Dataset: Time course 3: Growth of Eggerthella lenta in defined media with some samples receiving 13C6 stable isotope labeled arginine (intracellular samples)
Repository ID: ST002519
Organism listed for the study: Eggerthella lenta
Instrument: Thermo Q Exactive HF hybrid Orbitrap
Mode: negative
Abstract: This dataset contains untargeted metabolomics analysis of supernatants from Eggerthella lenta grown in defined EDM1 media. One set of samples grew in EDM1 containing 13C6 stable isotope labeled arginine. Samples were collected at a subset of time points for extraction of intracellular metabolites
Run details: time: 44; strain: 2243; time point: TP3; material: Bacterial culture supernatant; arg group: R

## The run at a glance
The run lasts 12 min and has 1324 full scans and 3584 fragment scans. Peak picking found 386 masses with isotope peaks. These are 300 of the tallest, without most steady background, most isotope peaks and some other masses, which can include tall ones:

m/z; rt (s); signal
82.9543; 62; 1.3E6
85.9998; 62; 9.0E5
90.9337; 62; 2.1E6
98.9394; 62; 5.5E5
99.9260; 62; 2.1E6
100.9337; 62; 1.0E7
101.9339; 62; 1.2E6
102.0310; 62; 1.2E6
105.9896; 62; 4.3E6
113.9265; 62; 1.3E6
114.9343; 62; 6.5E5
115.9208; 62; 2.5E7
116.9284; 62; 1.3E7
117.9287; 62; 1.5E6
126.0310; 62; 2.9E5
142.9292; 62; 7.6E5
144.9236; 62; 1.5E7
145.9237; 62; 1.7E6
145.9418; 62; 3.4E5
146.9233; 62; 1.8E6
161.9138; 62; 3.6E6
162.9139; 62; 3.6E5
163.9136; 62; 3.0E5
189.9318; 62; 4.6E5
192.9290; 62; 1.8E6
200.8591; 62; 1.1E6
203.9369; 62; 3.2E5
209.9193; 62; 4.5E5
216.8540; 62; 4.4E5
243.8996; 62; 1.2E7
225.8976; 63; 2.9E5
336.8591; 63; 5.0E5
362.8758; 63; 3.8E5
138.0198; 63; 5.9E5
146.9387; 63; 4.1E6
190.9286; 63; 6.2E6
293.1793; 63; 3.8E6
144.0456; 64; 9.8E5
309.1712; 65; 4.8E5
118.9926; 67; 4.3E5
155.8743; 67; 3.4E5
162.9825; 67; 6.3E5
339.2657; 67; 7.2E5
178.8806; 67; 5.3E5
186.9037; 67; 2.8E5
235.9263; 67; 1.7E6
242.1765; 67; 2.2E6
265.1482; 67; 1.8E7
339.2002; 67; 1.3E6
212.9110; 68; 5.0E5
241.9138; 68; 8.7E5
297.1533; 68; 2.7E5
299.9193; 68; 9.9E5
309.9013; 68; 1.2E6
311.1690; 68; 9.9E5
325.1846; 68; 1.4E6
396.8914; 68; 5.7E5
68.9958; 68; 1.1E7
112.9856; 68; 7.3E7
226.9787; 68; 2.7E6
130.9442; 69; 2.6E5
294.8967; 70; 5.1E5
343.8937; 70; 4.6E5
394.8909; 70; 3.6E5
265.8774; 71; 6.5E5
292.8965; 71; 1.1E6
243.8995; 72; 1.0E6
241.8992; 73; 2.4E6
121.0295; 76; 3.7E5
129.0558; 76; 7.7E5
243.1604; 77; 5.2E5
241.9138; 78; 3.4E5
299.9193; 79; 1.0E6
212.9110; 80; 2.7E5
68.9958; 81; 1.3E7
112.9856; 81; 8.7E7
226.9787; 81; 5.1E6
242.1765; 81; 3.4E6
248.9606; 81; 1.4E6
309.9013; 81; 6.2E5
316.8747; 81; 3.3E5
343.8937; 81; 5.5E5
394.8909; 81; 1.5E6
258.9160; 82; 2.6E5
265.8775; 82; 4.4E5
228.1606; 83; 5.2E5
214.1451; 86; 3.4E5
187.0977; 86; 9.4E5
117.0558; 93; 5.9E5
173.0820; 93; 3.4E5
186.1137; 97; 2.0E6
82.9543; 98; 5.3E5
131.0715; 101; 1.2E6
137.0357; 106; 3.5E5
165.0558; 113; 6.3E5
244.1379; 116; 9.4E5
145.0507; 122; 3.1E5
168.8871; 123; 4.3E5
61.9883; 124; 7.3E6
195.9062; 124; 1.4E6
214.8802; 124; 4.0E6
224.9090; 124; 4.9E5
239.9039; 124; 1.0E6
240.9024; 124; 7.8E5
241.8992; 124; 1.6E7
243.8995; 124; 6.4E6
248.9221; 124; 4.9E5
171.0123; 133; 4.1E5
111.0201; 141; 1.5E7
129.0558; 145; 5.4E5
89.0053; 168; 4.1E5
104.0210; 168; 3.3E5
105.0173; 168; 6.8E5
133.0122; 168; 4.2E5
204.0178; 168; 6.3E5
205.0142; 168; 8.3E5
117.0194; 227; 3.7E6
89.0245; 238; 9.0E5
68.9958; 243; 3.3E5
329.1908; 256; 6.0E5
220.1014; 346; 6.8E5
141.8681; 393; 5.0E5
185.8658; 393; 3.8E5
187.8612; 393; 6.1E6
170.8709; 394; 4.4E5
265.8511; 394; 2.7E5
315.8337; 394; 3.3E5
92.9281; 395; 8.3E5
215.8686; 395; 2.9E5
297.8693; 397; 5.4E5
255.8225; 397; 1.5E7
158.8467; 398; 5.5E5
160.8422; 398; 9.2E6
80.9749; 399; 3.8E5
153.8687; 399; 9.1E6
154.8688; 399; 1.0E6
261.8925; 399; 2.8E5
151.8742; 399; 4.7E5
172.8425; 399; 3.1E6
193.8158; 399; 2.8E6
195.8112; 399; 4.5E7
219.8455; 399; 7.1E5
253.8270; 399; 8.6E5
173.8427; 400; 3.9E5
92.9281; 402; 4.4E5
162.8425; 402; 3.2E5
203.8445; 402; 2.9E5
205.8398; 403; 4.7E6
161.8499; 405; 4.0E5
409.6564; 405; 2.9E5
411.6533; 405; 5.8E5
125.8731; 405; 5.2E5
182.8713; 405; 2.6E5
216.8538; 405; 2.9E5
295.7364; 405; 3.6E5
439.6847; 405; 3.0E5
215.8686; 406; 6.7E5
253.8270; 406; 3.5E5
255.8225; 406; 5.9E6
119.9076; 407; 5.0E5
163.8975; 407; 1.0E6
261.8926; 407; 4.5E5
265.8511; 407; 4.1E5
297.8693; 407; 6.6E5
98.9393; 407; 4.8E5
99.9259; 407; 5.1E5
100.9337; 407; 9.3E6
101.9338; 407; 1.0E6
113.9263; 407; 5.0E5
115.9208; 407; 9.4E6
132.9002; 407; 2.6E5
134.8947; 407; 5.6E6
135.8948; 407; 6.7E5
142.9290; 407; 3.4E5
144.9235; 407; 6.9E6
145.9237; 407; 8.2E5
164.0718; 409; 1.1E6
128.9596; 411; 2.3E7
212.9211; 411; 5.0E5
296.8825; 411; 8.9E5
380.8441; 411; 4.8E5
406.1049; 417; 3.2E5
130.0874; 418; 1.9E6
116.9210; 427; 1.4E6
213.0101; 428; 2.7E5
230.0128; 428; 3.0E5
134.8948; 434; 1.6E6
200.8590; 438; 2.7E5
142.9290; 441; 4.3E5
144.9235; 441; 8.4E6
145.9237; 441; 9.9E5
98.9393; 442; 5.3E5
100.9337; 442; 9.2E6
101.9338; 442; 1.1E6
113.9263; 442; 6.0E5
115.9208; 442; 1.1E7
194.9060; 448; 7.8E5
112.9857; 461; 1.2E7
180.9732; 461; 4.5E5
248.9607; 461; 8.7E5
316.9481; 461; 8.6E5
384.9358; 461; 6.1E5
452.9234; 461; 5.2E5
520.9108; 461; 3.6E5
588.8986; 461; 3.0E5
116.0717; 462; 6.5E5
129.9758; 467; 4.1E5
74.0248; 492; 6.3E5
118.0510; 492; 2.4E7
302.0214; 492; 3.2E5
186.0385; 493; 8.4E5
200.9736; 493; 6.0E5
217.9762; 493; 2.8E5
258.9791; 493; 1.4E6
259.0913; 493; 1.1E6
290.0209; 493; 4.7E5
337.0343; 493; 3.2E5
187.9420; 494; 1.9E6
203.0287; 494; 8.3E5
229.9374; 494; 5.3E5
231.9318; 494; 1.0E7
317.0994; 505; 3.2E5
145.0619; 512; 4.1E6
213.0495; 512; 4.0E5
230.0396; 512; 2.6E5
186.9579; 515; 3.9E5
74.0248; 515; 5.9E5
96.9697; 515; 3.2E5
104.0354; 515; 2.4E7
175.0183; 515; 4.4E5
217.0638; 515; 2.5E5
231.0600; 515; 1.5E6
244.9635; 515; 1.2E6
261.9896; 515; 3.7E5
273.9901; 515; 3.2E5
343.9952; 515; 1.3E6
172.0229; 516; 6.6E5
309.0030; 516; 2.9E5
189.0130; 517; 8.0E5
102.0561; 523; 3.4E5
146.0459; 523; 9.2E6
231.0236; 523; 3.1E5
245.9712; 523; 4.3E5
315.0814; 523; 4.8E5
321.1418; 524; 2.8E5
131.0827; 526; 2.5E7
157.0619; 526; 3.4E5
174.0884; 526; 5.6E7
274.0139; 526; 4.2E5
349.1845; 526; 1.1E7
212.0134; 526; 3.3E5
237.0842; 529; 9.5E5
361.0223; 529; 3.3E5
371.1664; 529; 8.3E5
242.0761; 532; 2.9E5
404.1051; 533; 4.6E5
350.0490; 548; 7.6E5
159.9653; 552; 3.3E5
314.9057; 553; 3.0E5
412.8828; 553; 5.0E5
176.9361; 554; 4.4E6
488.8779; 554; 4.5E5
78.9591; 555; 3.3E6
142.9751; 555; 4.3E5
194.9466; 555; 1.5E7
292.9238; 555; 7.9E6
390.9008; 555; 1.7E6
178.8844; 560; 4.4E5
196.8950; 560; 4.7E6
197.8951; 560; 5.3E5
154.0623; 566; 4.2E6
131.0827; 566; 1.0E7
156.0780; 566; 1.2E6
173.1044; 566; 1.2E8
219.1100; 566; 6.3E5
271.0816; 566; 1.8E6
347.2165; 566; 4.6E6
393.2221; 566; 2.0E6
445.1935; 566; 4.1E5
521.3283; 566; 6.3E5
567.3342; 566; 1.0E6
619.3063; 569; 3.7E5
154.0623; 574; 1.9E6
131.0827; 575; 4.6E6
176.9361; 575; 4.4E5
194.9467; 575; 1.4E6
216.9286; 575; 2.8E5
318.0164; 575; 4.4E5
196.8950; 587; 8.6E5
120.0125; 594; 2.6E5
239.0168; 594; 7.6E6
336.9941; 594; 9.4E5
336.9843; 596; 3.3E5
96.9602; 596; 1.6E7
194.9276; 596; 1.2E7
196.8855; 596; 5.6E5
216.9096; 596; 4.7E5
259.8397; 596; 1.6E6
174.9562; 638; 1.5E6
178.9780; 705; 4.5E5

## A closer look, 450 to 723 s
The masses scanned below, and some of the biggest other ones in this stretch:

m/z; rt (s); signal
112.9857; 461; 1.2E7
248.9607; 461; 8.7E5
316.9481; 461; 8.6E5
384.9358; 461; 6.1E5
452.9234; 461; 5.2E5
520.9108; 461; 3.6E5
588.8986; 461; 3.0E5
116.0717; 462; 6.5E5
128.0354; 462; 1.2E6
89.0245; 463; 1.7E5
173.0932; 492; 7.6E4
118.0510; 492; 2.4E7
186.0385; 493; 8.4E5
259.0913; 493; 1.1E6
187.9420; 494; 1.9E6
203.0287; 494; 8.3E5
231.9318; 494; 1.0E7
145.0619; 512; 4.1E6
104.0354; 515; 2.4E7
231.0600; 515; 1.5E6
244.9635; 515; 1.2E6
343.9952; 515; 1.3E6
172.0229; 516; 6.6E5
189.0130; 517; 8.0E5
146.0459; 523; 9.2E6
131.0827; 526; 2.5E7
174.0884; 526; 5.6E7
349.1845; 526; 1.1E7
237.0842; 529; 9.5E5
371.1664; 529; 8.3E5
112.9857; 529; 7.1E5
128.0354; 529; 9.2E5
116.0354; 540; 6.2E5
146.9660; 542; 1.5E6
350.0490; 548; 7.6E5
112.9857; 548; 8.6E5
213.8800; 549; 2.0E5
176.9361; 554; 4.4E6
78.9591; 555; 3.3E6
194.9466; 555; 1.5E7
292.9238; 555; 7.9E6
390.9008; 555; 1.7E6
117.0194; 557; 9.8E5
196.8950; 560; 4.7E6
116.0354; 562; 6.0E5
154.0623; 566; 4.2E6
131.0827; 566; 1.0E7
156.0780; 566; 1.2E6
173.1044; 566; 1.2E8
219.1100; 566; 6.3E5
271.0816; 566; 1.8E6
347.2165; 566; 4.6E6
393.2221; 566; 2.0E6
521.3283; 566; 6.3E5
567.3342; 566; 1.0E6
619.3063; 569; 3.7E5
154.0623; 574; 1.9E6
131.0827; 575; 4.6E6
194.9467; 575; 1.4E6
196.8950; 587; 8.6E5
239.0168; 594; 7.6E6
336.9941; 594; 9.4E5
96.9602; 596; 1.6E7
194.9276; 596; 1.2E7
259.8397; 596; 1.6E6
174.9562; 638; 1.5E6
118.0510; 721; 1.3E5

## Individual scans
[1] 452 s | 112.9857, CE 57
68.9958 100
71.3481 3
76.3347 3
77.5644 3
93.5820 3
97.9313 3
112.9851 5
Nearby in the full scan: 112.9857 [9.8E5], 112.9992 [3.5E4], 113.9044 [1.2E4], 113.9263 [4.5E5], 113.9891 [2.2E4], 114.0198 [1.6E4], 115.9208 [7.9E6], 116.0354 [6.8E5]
[M-H]- of C2HF3O2, probably Trifluoroacetic acid, O=C(O)C(F)(F)F. Confidence 0.82.
Structure candidates for C2HF3O2 [M-H]-, most likely first:
  Trifluoroacetic acid, O=C(O)C(F)(F)F (82%)
  other (18%)
Fragment ions:
  112.9851: precursor
  68.9958: CF3- loss of CO2

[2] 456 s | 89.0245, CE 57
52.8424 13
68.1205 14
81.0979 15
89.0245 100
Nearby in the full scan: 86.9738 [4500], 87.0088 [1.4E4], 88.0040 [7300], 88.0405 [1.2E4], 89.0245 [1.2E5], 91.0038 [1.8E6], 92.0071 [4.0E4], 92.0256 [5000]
Best ion formula, uncertain: C3H5O3-. A better scan would help confirm this.

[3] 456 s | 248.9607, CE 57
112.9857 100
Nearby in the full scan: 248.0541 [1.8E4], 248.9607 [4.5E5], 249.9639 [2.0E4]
Appears at about the same time as scan 1, and together they fit one molecule, C2HF3O2, as [M-H]- there and [2M+Na-2H]- here. Going by this scan only: Likely inorganic or metal-containing ion. Confidence 0.65.

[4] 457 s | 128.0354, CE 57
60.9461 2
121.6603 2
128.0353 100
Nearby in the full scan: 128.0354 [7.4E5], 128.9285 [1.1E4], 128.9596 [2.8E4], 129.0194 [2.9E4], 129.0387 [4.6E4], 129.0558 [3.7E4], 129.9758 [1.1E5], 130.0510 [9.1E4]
Best ion formula, uncertain: C5H6NO3-. A better scan would help confirm this.

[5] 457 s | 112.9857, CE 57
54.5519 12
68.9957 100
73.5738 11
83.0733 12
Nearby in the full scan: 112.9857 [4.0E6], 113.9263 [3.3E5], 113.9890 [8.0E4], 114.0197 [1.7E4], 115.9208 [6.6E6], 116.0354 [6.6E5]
Likely formula C2HF3O2 ([M-H]-, ion C2F3O2-). A better scan would help confirm this. Confidence 0.91.
Structure candidates for C2HF3O2 [M-H]-, most likely first:
  Trifluoroacetic acid, O=C(O)C(F)(F)F (48%)
  2,2-difluoro-2-hydroxyacetyl fluoride, O=C(F)C(O)(F)F (14%)
  other (38%)
Fragment ions:
  68.9957: CF3- loss of CO2

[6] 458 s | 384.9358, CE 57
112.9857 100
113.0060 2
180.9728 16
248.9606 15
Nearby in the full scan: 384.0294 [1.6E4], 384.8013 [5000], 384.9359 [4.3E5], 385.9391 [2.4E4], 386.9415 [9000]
Reads as salt cluster ion (C6O6F9Na2-). Confidence 0.96.

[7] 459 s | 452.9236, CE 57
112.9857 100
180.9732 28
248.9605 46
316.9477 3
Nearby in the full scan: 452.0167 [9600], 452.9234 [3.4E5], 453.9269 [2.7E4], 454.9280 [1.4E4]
Likely inorganic or metal-containing ion. Confidence 0.80.

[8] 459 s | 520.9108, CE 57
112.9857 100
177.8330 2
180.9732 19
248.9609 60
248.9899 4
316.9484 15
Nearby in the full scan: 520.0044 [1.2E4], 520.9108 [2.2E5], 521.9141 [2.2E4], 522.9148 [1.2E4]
Likely inorganic or metal-containing ion. Confidence 0.80.

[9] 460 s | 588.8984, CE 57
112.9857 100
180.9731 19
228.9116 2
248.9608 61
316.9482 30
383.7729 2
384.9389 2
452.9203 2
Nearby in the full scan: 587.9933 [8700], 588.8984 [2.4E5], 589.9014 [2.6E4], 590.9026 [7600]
Likely inorganic or metal-containing ion. Confidence 0.80.

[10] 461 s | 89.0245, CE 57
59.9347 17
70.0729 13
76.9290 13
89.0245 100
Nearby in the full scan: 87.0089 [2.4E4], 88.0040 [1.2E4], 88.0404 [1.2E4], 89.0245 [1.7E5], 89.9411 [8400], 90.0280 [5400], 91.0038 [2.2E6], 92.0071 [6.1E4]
Best ion formula, uncertain: C3H5O3-.

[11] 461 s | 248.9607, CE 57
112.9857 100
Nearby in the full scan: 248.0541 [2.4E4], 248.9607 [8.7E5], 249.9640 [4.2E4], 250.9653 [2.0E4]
Appears at about the same time as scan 1, and the two masses fit one molecule, C2HF3O2, as [M-H]- there and [2M+Na-2H]- here. Going by this scan only: Reads as salt cluster ion (C4O4F6Na-). Confidence 0.97.

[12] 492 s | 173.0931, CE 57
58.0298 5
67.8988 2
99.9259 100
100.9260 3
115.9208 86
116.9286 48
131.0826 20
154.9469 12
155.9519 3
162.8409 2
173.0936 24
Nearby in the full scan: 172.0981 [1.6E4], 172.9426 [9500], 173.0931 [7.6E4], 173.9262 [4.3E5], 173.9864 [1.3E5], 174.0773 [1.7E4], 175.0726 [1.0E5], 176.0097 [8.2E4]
Losses from the precursor: C2H2O to 131.0826.

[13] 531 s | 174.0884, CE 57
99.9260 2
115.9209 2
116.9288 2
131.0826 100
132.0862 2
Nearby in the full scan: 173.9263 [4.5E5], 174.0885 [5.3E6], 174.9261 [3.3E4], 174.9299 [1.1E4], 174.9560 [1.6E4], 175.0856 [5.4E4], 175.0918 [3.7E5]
[M-H]- of C6H13N3O3, probably Citrulline, NC(=O)NCCCC(N)C(=O)O. Confidence 0.88.
Structure candidates for C6H13N3O3 [M-H]-, most likely first:
  Citrulline, NC(=O)NCCCC(N)C(=O)O (88%)
  other (12%)
Fragment ions:
  131.0826: C5H11N2O2- loss of HNCO

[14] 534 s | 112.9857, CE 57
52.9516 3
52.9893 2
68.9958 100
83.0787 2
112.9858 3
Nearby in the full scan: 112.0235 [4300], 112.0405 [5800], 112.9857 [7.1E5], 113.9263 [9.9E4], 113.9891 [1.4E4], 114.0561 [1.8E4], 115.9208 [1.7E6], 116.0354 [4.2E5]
[M-H]- of C2HF3O2, probably Trifluoroacetic acid, O=C(O)C(F)(F)F. Confidence 0.76.
Structure candidates for C2HF3O2 [M-H]-, most likely first:
  Trifluoroacetic acid, O=C(O)C(F)(F)F (76%)
  other (24%)
Fragment ions:
  112.9858: precursor
  68.9958: CF3- loss of CO2

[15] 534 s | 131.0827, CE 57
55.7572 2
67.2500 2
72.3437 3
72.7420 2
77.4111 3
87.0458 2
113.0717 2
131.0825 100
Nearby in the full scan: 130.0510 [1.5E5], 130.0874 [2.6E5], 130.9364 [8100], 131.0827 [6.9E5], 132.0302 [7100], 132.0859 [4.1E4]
Appears at about the same time as scan 13, which has this ion among its fragments, so it may be a piece formed before the scan. From this scan alone: The ion is C5H11N2O2-. May be an in-source fragment.

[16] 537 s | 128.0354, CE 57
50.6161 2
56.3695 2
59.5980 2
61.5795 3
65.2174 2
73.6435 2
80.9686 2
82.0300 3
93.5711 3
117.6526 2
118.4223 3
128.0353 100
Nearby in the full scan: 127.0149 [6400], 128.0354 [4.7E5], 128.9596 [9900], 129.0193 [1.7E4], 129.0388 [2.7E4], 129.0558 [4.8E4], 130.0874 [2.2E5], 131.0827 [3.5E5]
The ion is C5H6NO3-. A better scan would help confirm this.

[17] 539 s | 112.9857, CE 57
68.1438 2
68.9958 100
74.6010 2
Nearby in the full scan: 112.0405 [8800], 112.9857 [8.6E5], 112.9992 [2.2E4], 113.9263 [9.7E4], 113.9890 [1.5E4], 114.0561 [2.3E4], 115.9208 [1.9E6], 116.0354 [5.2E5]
[M-H]- of C2HF3O2, probably Trifluoroacetic acid, O=C(O)C(F)(F)F. A better scan would help confirm this. Confidence 0.72.
Structure candidates for C2HF3O2 [M-H]-, most likely first:
  Trifluoroacetic acid, O=C(O)C(F)(F)F (72%)
  other (28%)
Fragment ions:
  68.9958: CF3- loss of CO2

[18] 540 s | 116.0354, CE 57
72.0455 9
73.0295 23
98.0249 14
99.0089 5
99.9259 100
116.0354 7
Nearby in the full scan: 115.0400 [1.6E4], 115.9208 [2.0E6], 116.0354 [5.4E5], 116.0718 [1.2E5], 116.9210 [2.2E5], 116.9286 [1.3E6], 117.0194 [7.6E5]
The ion is C4H6NO3-. Some main peaks are unassigned, so the spectrum may be mixed. The spectrum may be mixed.

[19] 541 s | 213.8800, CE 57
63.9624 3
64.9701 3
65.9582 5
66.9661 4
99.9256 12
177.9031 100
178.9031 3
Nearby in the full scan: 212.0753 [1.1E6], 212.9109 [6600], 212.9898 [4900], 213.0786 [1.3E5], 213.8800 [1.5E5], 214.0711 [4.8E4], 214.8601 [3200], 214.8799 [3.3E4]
Likely inorganic or metal-containing ion. Confidence 0.80.

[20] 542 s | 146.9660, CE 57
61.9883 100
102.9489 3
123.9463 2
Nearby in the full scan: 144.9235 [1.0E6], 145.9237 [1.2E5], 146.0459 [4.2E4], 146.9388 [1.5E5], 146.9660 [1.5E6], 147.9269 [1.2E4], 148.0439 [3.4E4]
Likely inorganic or metal-containing ion. A better scan would help confirm this. Confidence 0.78.

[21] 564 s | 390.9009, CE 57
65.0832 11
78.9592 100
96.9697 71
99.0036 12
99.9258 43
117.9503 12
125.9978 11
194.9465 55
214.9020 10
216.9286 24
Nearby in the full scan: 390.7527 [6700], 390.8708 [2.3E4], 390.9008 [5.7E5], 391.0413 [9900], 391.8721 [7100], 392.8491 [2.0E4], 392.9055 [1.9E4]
Likely inorganic or metal-containing ion. Confidence 0.80.

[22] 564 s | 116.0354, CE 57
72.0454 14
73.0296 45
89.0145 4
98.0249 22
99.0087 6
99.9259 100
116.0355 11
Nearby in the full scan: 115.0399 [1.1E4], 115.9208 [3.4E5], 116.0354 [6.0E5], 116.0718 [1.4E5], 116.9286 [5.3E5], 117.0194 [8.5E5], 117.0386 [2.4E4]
The ion is C4H6NO3-.

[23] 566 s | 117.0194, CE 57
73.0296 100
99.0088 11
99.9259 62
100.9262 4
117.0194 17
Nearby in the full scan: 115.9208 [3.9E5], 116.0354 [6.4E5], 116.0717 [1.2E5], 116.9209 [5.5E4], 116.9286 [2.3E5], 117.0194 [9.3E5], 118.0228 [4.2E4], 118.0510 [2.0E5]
[M-H]- of C4H6O4, probably Succinic acid, O=C(O)CCC(=O)O. Confidence 0.75.
Structure candidates for C4H6O4 [M-H]-, most likely first:
  Succinic acid, O=C(O)CCC(=O)O (75%)
  other (25%)
Fragment ions:
  117.0194: precursor
  99.0088: C4H3O3- loss of H2O
  73.0296: C3H5O2- loss of CO2

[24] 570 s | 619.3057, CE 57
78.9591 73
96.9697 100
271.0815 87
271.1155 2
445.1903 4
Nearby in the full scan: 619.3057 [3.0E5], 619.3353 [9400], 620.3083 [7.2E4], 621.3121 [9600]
Unassigned.

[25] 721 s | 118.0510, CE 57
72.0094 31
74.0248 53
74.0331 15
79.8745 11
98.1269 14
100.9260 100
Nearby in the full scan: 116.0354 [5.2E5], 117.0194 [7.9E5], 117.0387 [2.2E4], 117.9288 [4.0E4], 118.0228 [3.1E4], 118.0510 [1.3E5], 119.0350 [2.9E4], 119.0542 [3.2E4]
Losses from the precursor: C2H6O to 72.0094.

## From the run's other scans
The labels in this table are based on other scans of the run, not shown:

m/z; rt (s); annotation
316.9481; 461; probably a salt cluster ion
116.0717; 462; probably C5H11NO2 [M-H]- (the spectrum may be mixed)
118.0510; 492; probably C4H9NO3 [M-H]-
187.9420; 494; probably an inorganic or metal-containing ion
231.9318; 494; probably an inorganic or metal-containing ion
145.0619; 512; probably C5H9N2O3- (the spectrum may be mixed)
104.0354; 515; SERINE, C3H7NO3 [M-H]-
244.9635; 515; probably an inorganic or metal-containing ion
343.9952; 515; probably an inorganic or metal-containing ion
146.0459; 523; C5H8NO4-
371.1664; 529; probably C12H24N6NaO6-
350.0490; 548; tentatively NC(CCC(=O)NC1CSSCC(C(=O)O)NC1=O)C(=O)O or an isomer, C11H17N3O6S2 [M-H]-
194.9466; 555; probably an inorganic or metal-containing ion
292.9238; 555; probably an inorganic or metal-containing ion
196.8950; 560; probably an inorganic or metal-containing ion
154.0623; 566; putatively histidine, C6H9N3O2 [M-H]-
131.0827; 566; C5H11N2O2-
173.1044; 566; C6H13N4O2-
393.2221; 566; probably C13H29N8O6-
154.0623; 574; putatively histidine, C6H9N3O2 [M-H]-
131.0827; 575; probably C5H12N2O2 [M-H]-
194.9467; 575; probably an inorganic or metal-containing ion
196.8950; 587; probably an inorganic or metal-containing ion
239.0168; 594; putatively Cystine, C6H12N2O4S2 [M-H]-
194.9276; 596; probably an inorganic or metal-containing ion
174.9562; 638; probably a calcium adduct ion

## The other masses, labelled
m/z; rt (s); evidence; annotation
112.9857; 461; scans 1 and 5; likely Trifluoroacetic acid, C2HF3O2 [M-H]-, usually a lab contaminant
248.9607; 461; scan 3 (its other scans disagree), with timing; probably [2M+Na-2H]- of the molecule that gives 112.9857 (likely Trifluoroacetic acid), usually a lab contaminant
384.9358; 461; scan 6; probably a salt cluster ion
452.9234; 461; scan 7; probably an inorganic or metal-containing ion
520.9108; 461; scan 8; probably an inorganic or metal-containing ion
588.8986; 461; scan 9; probably an inorganic or metal-containing ion
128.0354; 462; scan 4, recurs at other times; tentatively C5H6NO3- (perhaps background, or a peak's tail)
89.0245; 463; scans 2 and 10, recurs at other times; tentatively C3H5O3- (perhaps background, or a peak's tail)
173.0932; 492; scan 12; unlabelled
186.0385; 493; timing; probably [M-H+HCOONa]- of the molecule that gives 118.0510 (C4H9NO3)
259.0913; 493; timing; probably [2M+Na-2H]- of the molecule that gives 118.0510 (C4H9NO3)
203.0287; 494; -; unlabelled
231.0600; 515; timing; probably [2M+Na-2H]- of the molecule that gives 104.0354 (SERINE)
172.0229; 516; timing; probably [M-H+HCOONa]- of the molecule that gives 104.0354 (SERINE)
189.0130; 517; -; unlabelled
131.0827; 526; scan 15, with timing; C5H11N2O2-, probably an in-source fragment of the molecule that gives 174.0884 (likely Citrulline)
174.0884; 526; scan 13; likely Citrulline, C6H13N3O3 [M-H]-
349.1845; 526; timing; probably [2M-H]- of the molecule that gives 174.0884 (likely Citrulline)
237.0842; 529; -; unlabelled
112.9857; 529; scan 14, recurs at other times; likely Trifluoroacetic acid, C2HF3O2 [M-H]-, usually a lab contaminant (perhaps background, or a peak's tail)
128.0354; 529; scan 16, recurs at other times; probably C5H6NO3- (perhaps background, or a peak's tail)
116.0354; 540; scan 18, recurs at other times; probably C4H6NO3- (the spectrum may be mixed) (perhaps background, or a peak's tail)
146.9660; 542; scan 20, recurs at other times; probably an inorganic or metal-containing ion (perhaps background, or a peak's tail)
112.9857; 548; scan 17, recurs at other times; likely Trifluoroacetic acid, C2HF3O2 [M-H]-, usually a lab contaminant (perhaps background, or a peak's tail)
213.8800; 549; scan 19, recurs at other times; probably an inorganic or metal-containing ion (perhaps background, or a peak's tail)
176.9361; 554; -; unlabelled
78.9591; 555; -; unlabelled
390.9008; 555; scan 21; probably an inorganic or metal-containing ion
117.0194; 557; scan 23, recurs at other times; likely Succinic acid, C4H6O4 [M-H]- (perhaps background, or a peak's tail)
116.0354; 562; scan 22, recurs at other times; probably C4H6NO3- (perhaps background, or a peak's tail)
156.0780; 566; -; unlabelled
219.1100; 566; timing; probably [M+HCOO]- of the molecule that gives 173.1044 (C6H14N4O2)
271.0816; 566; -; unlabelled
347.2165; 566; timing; probably [2M-H]- of the molecule that gives 173.1044 (C6H14N4O2)
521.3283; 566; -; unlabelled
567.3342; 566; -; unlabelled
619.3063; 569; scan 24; unlabelled
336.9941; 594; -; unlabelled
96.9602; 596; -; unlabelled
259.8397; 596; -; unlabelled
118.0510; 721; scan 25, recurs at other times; unlabelled (perhaps background, or a peak's tail)

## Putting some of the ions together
- At 461 s, 2 masses probably come from one molecule, likely Trifluoroacetic acid (C2HF3O2), usually a lab contaminant: 112.9857 [M-H]- and 248.9607 [2M+Na-2H]-.
- At 492 s, 3 masses probably come from one molecule, C4H9NO3: 118.0510 [M-H]-, 186.0385 [M-H+HCOONa]- and 259.0913 [2M+Na-2H]-.
- At 515 s, 3 masses probably come from one molecule, SERINE (C3H7NO3): 104.0354 [M-H]-, 172.0229 [M-H+HCOONa]- and 231.0600 [2M+Na-2H]-.
- At 526 s, 3 masses probably come from one molecule, likely Citrulline (C6H13N3O3): 174.0884 [M-H]-, 349.1845 [2M-H]- and 131.0827 fragment.
- At 566 s, 3 masses probably come from one molecule, C6H14N4O2: 173.1044 [M-H]-, 219.1100 [M+HCOO]- and 347.2165 [2M-H]-.